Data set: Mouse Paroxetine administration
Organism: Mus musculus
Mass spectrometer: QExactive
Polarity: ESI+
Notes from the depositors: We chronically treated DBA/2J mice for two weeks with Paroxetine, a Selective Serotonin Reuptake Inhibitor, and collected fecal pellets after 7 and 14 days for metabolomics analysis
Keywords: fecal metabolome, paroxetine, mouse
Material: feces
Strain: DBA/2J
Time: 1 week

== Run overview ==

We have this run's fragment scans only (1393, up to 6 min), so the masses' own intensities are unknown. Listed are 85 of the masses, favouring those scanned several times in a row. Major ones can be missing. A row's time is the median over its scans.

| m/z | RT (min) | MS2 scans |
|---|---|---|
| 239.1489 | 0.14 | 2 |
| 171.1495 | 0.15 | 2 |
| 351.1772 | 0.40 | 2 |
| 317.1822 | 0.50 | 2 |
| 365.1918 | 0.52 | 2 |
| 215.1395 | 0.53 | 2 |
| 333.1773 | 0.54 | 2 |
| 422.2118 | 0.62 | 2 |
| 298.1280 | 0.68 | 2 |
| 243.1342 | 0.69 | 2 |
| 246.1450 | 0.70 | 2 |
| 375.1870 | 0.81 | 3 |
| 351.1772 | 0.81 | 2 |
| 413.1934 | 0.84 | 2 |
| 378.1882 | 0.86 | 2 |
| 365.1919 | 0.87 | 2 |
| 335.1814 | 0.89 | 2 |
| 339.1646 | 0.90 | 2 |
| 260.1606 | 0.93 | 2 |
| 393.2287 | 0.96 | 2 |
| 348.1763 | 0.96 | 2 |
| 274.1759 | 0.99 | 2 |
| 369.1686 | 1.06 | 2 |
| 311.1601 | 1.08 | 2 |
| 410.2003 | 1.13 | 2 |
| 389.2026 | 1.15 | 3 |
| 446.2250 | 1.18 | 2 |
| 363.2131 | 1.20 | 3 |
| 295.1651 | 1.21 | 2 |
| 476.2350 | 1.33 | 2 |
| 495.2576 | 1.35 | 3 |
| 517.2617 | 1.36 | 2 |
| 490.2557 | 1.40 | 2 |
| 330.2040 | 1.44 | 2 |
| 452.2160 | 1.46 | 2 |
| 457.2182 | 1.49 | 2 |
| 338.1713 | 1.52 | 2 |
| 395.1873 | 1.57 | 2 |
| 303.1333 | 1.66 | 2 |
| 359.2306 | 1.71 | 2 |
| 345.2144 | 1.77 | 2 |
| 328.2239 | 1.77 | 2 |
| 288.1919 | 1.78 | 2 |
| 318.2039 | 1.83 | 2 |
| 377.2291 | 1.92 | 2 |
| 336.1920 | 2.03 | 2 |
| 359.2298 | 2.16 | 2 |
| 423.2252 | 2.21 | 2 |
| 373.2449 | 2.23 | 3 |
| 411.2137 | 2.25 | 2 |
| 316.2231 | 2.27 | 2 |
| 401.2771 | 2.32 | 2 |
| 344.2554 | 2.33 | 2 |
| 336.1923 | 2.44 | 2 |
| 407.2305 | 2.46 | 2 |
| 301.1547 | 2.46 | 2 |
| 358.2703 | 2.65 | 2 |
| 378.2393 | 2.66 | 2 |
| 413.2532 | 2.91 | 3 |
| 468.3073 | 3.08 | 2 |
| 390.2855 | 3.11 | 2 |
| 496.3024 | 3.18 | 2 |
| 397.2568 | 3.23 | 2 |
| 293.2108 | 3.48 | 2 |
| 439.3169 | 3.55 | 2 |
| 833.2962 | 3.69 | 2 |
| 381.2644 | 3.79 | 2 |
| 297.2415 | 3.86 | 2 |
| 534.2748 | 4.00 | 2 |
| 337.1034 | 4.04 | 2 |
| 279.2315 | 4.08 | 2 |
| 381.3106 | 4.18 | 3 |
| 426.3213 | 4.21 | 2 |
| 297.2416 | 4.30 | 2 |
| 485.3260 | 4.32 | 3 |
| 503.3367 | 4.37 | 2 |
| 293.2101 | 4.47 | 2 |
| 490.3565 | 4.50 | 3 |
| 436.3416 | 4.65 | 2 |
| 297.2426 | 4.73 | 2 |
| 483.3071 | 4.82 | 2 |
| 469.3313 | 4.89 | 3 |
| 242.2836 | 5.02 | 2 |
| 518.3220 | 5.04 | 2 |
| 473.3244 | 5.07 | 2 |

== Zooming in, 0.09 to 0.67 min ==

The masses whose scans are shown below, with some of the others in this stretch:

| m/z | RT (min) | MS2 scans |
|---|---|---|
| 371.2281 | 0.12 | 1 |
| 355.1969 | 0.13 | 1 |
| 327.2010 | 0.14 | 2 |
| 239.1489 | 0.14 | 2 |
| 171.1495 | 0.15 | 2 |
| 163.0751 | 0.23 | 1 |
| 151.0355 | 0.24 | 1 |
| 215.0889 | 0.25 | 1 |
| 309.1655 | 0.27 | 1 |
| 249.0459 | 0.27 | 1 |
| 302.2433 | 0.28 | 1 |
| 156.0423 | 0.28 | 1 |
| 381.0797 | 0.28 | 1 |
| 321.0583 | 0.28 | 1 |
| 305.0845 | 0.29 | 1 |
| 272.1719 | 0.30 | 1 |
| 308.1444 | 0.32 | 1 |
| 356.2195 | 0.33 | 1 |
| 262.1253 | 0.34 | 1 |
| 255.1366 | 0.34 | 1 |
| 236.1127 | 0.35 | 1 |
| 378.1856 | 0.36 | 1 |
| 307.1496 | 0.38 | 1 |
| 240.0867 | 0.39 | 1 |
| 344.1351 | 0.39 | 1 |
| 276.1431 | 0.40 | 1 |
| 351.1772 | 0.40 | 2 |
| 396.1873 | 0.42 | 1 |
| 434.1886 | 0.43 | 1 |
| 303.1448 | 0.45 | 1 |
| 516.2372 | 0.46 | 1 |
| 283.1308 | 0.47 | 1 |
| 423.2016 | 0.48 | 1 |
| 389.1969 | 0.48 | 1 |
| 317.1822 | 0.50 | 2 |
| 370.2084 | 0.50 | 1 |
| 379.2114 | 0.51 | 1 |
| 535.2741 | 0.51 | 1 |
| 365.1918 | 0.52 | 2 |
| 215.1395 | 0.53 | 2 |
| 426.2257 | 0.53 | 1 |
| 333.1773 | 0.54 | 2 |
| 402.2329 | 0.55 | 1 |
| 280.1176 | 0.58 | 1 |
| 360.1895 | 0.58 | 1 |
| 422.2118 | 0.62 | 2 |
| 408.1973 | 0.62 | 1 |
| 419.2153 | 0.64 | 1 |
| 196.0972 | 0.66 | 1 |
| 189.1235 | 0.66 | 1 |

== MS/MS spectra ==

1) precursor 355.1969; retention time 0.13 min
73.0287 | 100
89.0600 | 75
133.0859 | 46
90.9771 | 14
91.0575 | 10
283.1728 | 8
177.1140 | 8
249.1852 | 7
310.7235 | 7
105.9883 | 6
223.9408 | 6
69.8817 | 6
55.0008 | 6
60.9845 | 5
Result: Small ions: 89.0600 C4H9O2+, 73.0287 C3H5O2+. Possible markers: 89.0600 (polyethylene glycol unit).

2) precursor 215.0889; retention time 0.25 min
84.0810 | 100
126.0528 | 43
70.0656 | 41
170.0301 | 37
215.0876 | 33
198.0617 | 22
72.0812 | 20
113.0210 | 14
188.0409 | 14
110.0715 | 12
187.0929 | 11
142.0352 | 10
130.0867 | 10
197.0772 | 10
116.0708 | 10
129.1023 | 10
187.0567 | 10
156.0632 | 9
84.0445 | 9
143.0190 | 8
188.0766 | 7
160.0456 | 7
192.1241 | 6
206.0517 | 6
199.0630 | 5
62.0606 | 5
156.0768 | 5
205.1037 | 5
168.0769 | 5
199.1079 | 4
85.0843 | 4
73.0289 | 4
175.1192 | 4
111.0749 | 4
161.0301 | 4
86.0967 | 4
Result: Losses from the precursor: NH3 to 198.0617, C2H7N to 170.0301. Small ions: 84.0810 C5H10N+, 84.0445 C4H6NO+, 72.0812 C4H10N+, 70.0656 C4H8N+, 62.0606 C2H8NO+. Possible markers: 84.0810 (lysine or pipecolate immonium), 70.0656 (proline immonium).

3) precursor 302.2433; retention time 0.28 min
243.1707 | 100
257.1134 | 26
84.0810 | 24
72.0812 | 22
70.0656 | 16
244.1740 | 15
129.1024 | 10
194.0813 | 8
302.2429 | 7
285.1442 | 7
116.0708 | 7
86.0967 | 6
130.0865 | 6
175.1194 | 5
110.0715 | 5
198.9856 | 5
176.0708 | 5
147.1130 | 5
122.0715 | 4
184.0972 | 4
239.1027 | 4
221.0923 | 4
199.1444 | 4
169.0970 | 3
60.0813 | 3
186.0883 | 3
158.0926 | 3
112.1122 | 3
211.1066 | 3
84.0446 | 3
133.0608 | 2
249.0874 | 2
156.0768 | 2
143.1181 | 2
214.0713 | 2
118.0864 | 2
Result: Tentative composition C15H32N3O3+. A better scan would help confirm this. Confidence 0.75.
Peaks:
  302.2429: precursor
  243.1707: C12H23N2O3+
  147.1130: C6H15N2O2+
  130.0865: C6H12NO2+
  122.0715: C6H8N3+
  116.0708: C5H10NO2+
  110.0715: C5H8N3+
  86.0967: C5H12N+
  84.0810: C5H10N+
  72.0812: C4H10N+
  70.0656: C4H8N+

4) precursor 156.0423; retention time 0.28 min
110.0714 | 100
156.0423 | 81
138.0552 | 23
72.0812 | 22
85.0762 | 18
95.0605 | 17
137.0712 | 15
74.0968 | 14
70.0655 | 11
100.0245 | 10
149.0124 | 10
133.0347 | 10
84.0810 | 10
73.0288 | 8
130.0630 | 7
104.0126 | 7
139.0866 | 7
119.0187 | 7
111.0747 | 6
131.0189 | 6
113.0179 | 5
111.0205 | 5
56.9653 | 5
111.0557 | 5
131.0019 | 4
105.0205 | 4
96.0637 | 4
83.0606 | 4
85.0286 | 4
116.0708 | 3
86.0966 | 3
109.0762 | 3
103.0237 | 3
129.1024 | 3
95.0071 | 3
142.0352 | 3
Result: Small ions: 73.0288 C3H5O2+, 72.0812 C4H10N+.

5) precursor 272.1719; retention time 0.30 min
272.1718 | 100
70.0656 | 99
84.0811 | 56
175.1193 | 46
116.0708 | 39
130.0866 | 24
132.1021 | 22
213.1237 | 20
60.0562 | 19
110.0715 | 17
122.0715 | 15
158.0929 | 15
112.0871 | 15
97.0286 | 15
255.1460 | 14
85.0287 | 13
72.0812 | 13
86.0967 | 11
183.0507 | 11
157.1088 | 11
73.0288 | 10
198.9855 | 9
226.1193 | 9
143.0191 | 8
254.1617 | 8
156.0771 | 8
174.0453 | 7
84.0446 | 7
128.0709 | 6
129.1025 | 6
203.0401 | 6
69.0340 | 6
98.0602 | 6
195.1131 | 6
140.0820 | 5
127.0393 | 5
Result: Ion C11H22N5O3+, likely [M+H]+ of C11H21N5O3; structure open. Confidence 0.96. Likely class: Carboxylic acids and derivatives.
Peaks:
  272.1718: precursor
  255.1460: C11H19N4O3+
  254.1617: C11H20N5O2+
  226.1193: C10H16N3O3+
  213.1237: C10H17N2O3+
  195.1131: C10H15N2O2+
  175.1193: C6H15N4O2+
  158.0929: C6H12N3O2+
  157.1088: C6H13N4O+
  156.0771: C6H10N3O2+
  140.0820: C6H10N3O+
  132.1021: C6H14NO2+
  130.0866: C6H12NO2+
  128.0709: C6H10NO2+
  127.0393: C6H7O3+
  122.0715: C6H8N3+
  116.0708: C5H10NO2+
  112.0871: C5H10N3+
  110.0715: C5H8N3+
  98.0602: C5H8NO+
  97.0286: C5H5O2+
  86.0967: C5H12N+
  85.0287: C4H5O2+
  84.0811: C5H10N+
  84.0446: C4H6NO+
  73.0288: C3H5O2+
  72.0812: C4H10N+
  70.0656: C4H8N+
  69.0340: C4H5O+
Possible structures for C11H21N5O3 [M+H]+ (probability):
  NC(N)=NCCCC(N)C(=O)N1CCCC1C(=O)O: 0.10
  Prolylarginine, N=C(N)NCCCC(NC(=O)C1CCCN1)C(=O)O: 0.04
  not listed: 0.86

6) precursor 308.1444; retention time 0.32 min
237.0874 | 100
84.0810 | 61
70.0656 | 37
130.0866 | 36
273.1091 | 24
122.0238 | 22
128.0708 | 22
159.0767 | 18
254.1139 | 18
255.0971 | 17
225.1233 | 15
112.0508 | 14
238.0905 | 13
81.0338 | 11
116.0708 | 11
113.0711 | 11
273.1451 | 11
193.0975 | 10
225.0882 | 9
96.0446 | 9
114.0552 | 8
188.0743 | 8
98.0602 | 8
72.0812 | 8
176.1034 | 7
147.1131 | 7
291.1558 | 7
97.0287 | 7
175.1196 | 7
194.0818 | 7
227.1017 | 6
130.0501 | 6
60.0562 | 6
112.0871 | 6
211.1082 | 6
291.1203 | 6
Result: Losses from the precursor: 3 H2O to 254.1139. Small ions: 159.0767 C6H11N2O3+, 147.1131 C6H15N2O2+, 130.0866 C6H12NO2+, 130.0501 C5H8NO3+, 116.0708 C5H10NO2+, 114.0552 C5H8NO2+, 113.0711 C5H9N2O+, 97.0287 C5H5O2+, 84.0810 C5H10N+, 81.0338 C5H5O+, 72.0812 C4H10N+, 70.0656 C4H8N+. Possible markers: 84.0810 (lysine or pipecolate immonium), 70.0656 (proline immonium).

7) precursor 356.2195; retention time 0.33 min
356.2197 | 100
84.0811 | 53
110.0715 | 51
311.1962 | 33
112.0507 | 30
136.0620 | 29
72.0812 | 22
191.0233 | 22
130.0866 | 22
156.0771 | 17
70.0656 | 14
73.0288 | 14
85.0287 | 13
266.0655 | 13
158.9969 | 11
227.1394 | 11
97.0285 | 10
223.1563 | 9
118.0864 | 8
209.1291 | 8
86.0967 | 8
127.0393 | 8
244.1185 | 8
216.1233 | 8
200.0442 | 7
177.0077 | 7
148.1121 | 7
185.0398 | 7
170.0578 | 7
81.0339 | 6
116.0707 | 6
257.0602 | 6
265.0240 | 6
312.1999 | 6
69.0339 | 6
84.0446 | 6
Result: Small ions: 148.1121 C10H14N+, 130.0866 C6H12NO2+, 127.0393 C6H7O3+, 118.0864 C5H12NO2+, 116.0707 C5H10NO2+, 86.0967 C5H12N+, 85.0287 C4H5O2+, 84.0811 C5H10N+, 84.0446 C4H6NO+, 81.0339 C5H5O+, 73.0288 C3H5O2+, 72.0812 C4H10N+, 70.0656 C4H8N+, 69.0339 C4H5O+. Possible markers: 86.0967 (leucine or isoleucine immonium), 84.0811 (lysine or pipecolate immonium), 70.0656 (proline immonium).

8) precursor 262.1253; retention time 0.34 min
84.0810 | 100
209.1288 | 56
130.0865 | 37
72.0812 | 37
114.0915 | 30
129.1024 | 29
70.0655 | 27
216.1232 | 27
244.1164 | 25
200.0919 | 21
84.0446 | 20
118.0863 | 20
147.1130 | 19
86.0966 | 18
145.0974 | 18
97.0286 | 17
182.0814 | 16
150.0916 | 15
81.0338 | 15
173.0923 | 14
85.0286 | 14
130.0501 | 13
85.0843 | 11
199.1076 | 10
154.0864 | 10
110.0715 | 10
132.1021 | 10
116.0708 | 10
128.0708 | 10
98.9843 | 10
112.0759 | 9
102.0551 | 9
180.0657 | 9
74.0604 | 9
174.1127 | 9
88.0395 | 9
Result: Small ions: 150.0916 C9H12NO+, 118.0863 C5H12NO2+, 86.0966 C5H12N+, 84.0810 C5H10N+, 84.0446 C4H6NO+, 81.0338 C5H5O+, 74.0604 C3H8NO+, 72.0812 C4H10N+, 70.0655 C4H8N+. Possible markers: 86.0966 (leucine or isoleucine immonium), 84.0810 (lysine or pipecolate immonium), 84.0446 (glutamate or glutamine fragment).

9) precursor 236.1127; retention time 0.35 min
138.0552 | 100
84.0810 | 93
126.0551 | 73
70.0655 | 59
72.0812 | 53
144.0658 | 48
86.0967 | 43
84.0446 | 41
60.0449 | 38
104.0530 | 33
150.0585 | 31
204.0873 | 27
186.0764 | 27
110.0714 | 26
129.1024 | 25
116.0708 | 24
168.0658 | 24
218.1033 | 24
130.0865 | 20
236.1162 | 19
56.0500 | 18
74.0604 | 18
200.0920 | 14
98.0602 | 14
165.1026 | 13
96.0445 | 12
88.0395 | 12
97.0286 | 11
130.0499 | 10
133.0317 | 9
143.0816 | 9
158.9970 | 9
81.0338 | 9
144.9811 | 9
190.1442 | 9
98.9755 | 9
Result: Tentatively Methyl 2-acetamido-2-deoxy-glucopyranoside, COC1OC(CO)C(O)C(O)C1NC(C)=O or a related isomer (C9H17NO6, [M+H]+). Confidence 0.67.
Peaks:
  218.1033: C9H16NO5+
  204.0873: C8H14NO5+
  200.0920: C9H14NO4+
  186.0764: C8H12NO4+
  168.0658: C8H10NO3+
  144.0658: C6H10NO3+
  138.0552: C7H8NO2+
  130.0865: C6H12NO2+
  130.0499: C5H8NO3+
  126.0551: C6H8NO2+
  116.0708: C5H10NO2+
  98.0602: C5H8NO+
  97.0286: C5H5O2+
  96.0445: C5H6NO+
  88.0395: C3H6NO2+
  86.0967: C5H12N+
  84.0810: C5H10N+
  84.0446: C4H6NO+
  81.0338: C5H5O+
  74.0604: C3H8NO+
  72.0812: C4H10N+
  70.0655: C4H8N+
  60.0449: C2H6NO+
  56.0500: C3H6N+
Possible structures for C9H17NO6 [M+H]+ (probability):
  Methyl 2-acetamido-2-deoxy-glucopyranoside, COC1OC(CO)C(O)C(O)C1NC(C)=O: 0.20
  COC1C(O)C(CO)OC(O)C1NC(C)=O: 0.03
  not listed: 0.77

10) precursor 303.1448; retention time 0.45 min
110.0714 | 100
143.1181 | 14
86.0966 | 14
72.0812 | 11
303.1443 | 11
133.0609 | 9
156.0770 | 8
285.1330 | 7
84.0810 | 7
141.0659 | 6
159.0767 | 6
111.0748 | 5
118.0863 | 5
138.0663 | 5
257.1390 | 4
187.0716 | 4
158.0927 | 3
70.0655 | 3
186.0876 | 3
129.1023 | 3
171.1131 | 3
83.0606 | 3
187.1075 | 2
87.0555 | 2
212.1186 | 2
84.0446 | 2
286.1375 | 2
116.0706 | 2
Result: Tentatively Histidinyl-Phenylalanine, NC(Cc1cnc[nH]1)C(=O)NC(Cc1ccccc1)C(=O)O or a related isomer (C15H18N4O3, [M+H]+). Confidence 0.52.
Peaks:
  303.1443: precursor
  257.1390: C14H17N4O+
  159.0767: C6H11N2O3+
  156.0770: C6H10N3O2+
  143.1181: C7H15N2O+
  141.0659: C6H9N2O2+
  138.0663: C6H8N3O+
  133.0609: C4H9N2O3+
  118.0863: C5H12NO2+
  110.0714: C5H8N3+
  86.0966: C5H12N+
  84.0810: C5H10N+
  72.0812: C4H10N+
Possible structures for C15H18N4O3 [M+H]+ (probability):
  Histidinyl-Phenylalanine, NC(Cc1cnc[nH]1)C(=O)NC(Cc1ccccc1)C(=O)O: 0.34
  Phe-his, NC(Cc1ccccc1)C(=O)NC(Cc1cnc[nH]1)C(=O)O: 0.05
  not listed: 0.61

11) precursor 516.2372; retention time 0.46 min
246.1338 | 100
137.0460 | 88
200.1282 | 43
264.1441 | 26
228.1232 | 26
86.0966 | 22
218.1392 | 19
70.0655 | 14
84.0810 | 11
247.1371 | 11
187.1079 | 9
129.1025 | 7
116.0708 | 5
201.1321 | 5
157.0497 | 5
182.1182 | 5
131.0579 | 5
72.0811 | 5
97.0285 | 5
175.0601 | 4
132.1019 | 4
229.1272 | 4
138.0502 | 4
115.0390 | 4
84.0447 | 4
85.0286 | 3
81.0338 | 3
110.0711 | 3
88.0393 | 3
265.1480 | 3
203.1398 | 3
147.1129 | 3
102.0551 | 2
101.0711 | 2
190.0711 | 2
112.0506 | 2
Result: Small ions: 116.0708 C5H10NO2+, 86.0966 C5H12N+, 84.0810 C5H10N+, 70.0655 C4H8N+. Possible markers: 86.0966 (leucine or isoleucine immonium).

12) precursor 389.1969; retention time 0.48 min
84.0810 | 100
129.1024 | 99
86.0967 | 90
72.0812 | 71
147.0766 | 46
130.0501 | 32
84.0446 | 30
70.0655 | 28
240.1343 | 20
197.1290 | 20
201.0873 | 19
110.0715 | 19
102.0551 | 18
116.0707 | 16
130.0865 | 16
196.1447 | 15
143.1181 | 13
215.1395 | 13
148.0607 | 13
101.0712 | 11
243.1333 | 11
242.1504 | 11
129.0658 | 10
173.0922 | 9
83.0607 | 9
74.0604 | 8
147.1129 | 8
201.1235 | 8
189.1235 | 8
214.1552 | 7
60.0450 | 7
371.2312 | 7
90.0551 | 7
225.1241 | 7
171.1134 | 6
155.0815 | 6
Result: Small ions: 173.0922 C7H13N2O3+, 147.1129 C6H15N2O2+, 147.0766 C5H11N2O3+, 130.0501 C5H8NO3+, 129.0658 C5H9N2O2+, 116.0707 C5H10NO2+, 102.0551 C4H8NO2+, 101.0712 C4H9N2O+, 90.0551 C3H8NO2+, 86.0967 C5H12N+, 84.0810 C5H10N+, 84.0446 C4H6NO+, 83.0607 C4H7N2+, 74.0604 C3H8NO+, 72.0812 C4H10N+, 70.0655 C4H8N+, 60.0450 C2H6NO+. Possible markers: 86.0967 (leucine or isoleucine immonium), 84.0810 (lysine or pipecolate immonium), 84.0446 (glutamate or glutamine fragment).

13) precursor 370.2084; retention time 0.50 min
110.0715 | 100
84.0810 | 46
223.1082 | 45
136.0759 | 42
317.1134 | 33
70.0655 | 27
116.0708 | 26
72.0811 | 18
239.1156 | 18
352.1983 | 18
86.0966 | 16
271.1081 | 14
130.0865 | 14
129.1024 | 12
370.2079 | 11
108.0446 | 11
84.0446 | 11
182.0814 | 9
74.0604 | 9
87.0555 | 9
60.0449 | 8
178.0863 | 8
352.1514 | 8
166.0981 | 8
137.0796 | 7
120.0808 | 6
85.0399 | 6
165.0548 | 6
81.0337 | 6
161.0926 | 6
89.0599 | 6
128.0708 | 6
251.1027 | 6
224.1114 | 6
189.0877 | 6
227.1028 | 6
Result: Tentatively CCC(C)C(NC(=O)C(N)Cc1cnc[nH]1)C(=O)NC(C(=O)O)C(C)O or a related isomer (C16H27N5O5, [M+H]+). Confidence 0.51.
Peaks:
  370.2079: precursor
  352.1983: C16H26N5O4+
  251.1027: C12H15N2O4+
  227.1028: C10H15N2O4+
  223.1082: C11H15N2O3+
  189.0877: C7H13N2O4+
  182.0814: C9H12NO3+
  178.0863: C10H12NO2+
  166.0981: C8H12N3O+
  165.0548: C9H9O3+
  161.0926: C6H13N2O3+
  136.0759: C8H10NO+
  130.0865: C6H12NO2+
  128.0708: C6H10NO2+
  116.0708: C5H10NO2+
  110.0715: C5H8N3+
  108.0446: C6H6NO+
  89.0599: C4H9O2+
  87.0555: C3H7N2O+
  86.0966: C5H12N+
  85.0399: C3H5N2O+
  84.0810: C5H10N+
  84.0446: C4H6NO+
  81.0337: C5H5O+
  74.0604: C3H8NO+
  72.0811: C4H10N+
  70.0655: C4H8N+
  60.0449: C2H6NO+

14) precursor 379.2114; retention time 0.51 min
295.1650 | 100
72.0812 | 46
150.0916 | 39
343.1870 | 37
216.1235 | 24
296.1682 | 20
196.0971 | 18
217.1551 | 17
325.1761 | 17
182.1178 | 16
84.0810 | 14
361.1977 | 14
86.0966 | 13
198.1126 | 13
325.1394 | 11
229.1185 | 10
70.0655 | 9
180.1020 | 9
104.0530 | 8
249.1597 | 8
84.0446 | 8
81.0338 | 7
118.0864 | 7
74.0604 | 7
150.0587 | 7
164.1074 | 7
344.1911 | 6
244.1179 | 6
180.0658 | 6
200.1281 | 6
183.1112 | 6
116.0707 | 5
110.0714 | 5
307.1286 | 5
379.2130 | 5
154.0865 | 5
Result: Small ions: 164.1074 C10H14NO+, 118.0864 C5H12NO2+, 116.0707 C5H10NO2+, 86.0966 C5H12N+, 84.0810 C5H10N+, 84.0446 C4H6NO+, 81.0338 C5H5O+, 74.0604 C3H8NO+, 72.0812 C4H10N+, 70.0655 C4H8N+.

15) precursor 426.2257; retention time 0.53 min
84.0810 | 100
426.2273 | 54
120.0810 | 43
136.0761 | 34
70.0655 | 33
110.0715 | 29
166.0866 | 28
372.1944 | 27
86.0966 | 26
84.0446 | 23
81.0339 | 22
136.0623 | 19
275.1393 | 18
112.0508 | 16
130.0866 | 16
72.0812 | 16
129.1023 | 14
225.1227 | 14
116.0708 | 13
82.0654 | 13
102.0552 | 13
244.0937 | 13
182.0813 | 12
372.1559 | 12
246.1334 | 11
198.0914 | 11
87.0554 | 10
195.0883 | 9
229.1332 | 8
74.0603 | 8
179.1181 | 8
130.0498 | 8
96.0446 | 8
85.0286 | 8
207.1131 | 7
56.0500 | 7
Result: Losses from the precursor: 3 H2O to 372.1944. Small ions: 136.0761 C8H10NO+, 130.0866 C6H12NO2+, 130.0498 C5H8NO3+, 116.0708 C5H10NO2+, 102.0552 C4H8NO2+, 87.0554 C3H7N2O+, 86.0966 C5H12N+, 85.0286 C4H5O2+, 84.0810 C5H10N+, 84.0446 C4H6NO+, 82.0654 C5H8N+, 81.0339 C5H5O+, 74.0603 C3H8NO+, 72.0812 C4H10N+, 70.0655 C4H8N+, 56.0500 C3H6N+. Possible markers: 136.0761 (tyrosine immonium), 86.0966 (leucine or isoleucine immonium), 84.0810 (lysine or pipecolate immonium).

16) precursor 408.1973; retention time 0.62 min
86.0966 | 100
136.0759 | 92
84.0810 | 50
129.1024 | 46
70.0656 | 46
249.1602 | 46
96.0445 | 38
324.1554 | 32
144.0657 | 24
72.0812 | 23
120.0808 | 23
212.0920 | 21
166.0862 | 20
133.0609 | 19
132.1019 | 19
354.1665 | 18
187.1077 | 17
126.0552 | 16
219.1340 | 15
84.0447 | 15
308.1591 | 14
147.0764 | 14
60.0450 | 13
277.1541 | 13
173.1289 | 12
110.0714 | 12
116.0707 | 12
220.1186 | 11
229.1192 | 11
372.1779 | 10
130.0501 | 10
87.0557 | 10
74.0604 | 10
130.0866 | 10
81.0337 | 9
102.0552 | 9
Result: Tentative composition C16H30N3O9+. Confidence 0.74.
Peaks:
  372.1779: C16H26N3O7+
  354.1665: C16H24N3O6+
  324.1554: C15H22N3O5+
  308.1591: C15H22N3O4+
  277.1541: C15H21N2O3+
  249.1602: C14H21N2O2+
  229.1192: C10H17N2O4+
  220.1186: C9H18NO5+
  219.1340: C9H19N2O4+
  212.0920: C10H14NO4+
  187.1077: C8H15N2O3+
  173.1289: C8H17N2O2+
  166.0862: C9H12NO2+
  147.0764: C5H11N2O3+
  144.0657: C6H10NO3+
  136.0759: C8H10NO+
  133.0609: C4H9N2O3+
  132.1019: C6H14NO2+
  130.0866: C6H12NO2+
  130.0501: C5H8NO3+
  126.0552: C6H8NO2+
  116.0707: C5H10NO2+
  110.0714: C5H8N3+
  102.0552: C4H8NO2+
  96.0445: C5H6NO+
  87.0557: C3H7N2O+
  86.0966: C5H12N+
  84.0810: C5H10N+
  84.0447: C4H6NO+
  81.0337: C5H5O+
  74.0604: C3H8NO+
  72.0812: C4H10N+
  70.0656: C4H8N+
  60.0450: C2H6NO+

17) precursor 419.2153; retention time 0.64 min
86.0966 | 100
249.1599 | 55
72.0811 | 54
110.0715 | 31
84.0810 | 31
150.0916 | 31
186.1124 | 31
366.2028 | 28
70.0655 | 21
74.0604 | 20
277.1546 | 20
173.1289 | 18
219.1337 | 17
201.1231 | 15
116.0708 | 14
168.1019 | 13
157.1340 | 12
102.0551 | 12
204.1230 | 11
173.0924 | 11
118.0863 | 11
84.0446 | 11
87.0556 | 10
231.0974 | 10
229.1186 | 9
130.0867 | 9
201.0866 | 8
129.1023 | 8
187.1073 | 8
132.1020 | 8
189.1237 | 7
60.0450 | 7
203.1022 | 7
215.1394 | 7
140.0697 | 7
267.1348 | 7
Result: Ion C17H31N4O8+, likely [M+H]+ of C17H30N4O8; structure open. A better scan would help confirm this. Confidence 0.82.
Peaks:
  277.1546: C15H21N2O3+
  267.1348: C13H19N2O4+
  249.1599: C14H21N2O2+
  231.0974: C9H15N2O5+
  229.1186: C10H17N2O4+
  219.1337: C9H19N2O4+
  215.1394: C10H19N2O3+
  204.1230: C9H18NO4+
  203.1022: C8H15N2O4+
  201.1231: C9H17N2O3+
  201.0866: C8H13N2O4+
  189.1237: C8H17N2O3+
  187.1073: C8H15N2O3+
  186.1124: C9H16NO3+
  173.1289: C8H17N2O2+
  173.0924: C7H13N2O3+
  168.1019: C9H14NO2+
  157.1340: C8H17N2O+
  150.0916: C9H12NO+
  132.1020: C6H14NO2+
  130.0867: C6H12NO2+
  118.0863: C5H12NO2+
  116.0708: C5H10NO2+
  110.0715: C5H8N3+
  102.0551: C4H8NO2+
  87.0556: C3H7N2O+
  86.0966: C5H12N+
  84.0810: C5H10N+
  84.0446: C4H6NO+
  74.0604: C3H8NO+
  72.0811: C4H10N+
  70.0655: C4H8N+
  60.0450: C2H6NO+

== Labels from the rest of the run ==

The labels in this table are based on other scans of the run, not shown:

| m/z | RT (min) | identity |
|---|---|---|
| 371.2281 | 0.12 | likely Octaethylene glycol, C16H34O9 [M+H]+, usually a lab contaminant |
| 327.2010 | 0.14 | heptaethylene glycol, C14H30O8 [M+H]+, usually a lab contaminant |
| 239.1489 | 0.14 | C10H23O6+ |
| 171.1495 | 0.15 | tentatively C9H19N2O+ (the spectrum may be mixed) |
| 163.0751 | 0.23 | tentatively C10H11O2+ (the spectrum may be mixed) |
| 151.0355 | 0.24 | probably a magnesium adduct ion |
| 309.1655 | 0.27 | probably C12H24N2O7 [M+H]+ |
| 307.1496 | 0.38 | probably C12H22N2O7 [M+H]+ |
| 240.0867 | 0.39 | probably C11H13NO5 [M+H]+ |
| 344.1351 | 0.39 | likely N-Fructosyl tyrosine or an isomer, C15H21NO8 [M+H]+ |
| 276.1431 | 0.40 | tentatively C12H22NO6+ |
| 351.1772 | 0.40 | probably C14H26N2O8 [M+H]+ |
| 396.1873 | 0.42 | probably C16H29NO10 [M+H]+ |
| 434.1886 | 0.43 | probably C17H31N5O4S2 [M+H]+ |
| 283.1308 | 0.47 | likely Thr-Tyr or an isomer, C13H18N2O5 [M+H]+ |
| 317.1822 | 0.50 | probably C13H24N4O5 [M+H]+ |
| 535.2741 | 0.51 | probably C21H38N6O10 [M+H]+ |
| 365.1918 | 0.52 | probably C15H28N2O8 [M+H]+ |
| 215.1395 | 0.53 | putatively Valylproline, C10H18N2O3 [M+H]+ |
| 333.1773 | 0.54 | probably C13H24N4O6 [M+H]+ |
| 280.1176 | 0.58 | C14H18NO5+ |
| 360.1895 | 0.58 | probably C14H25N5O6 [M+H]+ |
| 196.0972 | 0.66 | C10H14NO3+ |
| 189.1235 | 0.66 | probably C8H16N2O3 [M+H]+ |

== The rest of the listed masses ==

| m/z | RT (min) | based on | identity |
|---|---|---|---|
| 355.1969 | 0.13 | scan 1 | unknown |
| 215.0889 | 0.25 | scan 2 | unknown |
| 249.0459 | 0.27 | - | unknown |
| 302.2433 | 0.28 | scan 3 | tentatively C15H32N3O3+ |
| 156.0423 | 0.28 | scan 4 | unknown |
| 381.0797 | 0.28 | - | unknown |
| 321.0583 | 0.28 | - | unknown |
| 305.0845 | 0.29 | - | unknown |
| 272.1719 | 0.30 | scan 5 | probably C11H21N5O3 [M+H]+ |
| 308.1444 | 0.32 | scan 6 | unknown |
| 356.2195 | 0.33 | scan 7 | unknown |
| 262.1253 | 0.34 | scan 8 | unknown |
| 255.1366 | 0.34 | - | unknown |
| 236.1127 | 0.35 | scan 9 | tentatively Methyl 2-acetamido-2-deoxy-glucopyranoside or an isomer, C9H17NO6 [M+H]+ |
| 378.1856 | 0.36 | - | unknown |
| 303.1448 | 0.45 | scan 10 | tentatively Histidinyl-Phenylalanine or an isomer, C15H18N4O3 [M+H]+ |
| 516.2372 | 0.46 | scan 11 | unknown |
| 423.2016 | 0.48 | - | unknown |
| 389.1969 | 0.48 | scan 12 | unknown |
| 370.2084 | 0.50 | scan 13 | tentatively CCC(C)C(NC(=O)C(N)Cc1cnc[nH]1)C(=O)NC(C(=O)O)C(C)O or an isomer, C16H27N5O5 [M+H]+ |
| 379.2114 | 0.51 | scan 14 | unknown |
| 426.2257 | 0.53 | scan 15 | unknown |
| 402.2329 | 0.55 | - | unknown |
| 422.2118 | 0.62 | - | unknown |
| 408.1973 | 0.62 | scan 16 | tentatively C16H30N3O9+ |
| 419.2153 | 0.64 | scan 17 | probably C17H30N4O8 [M+H]+ |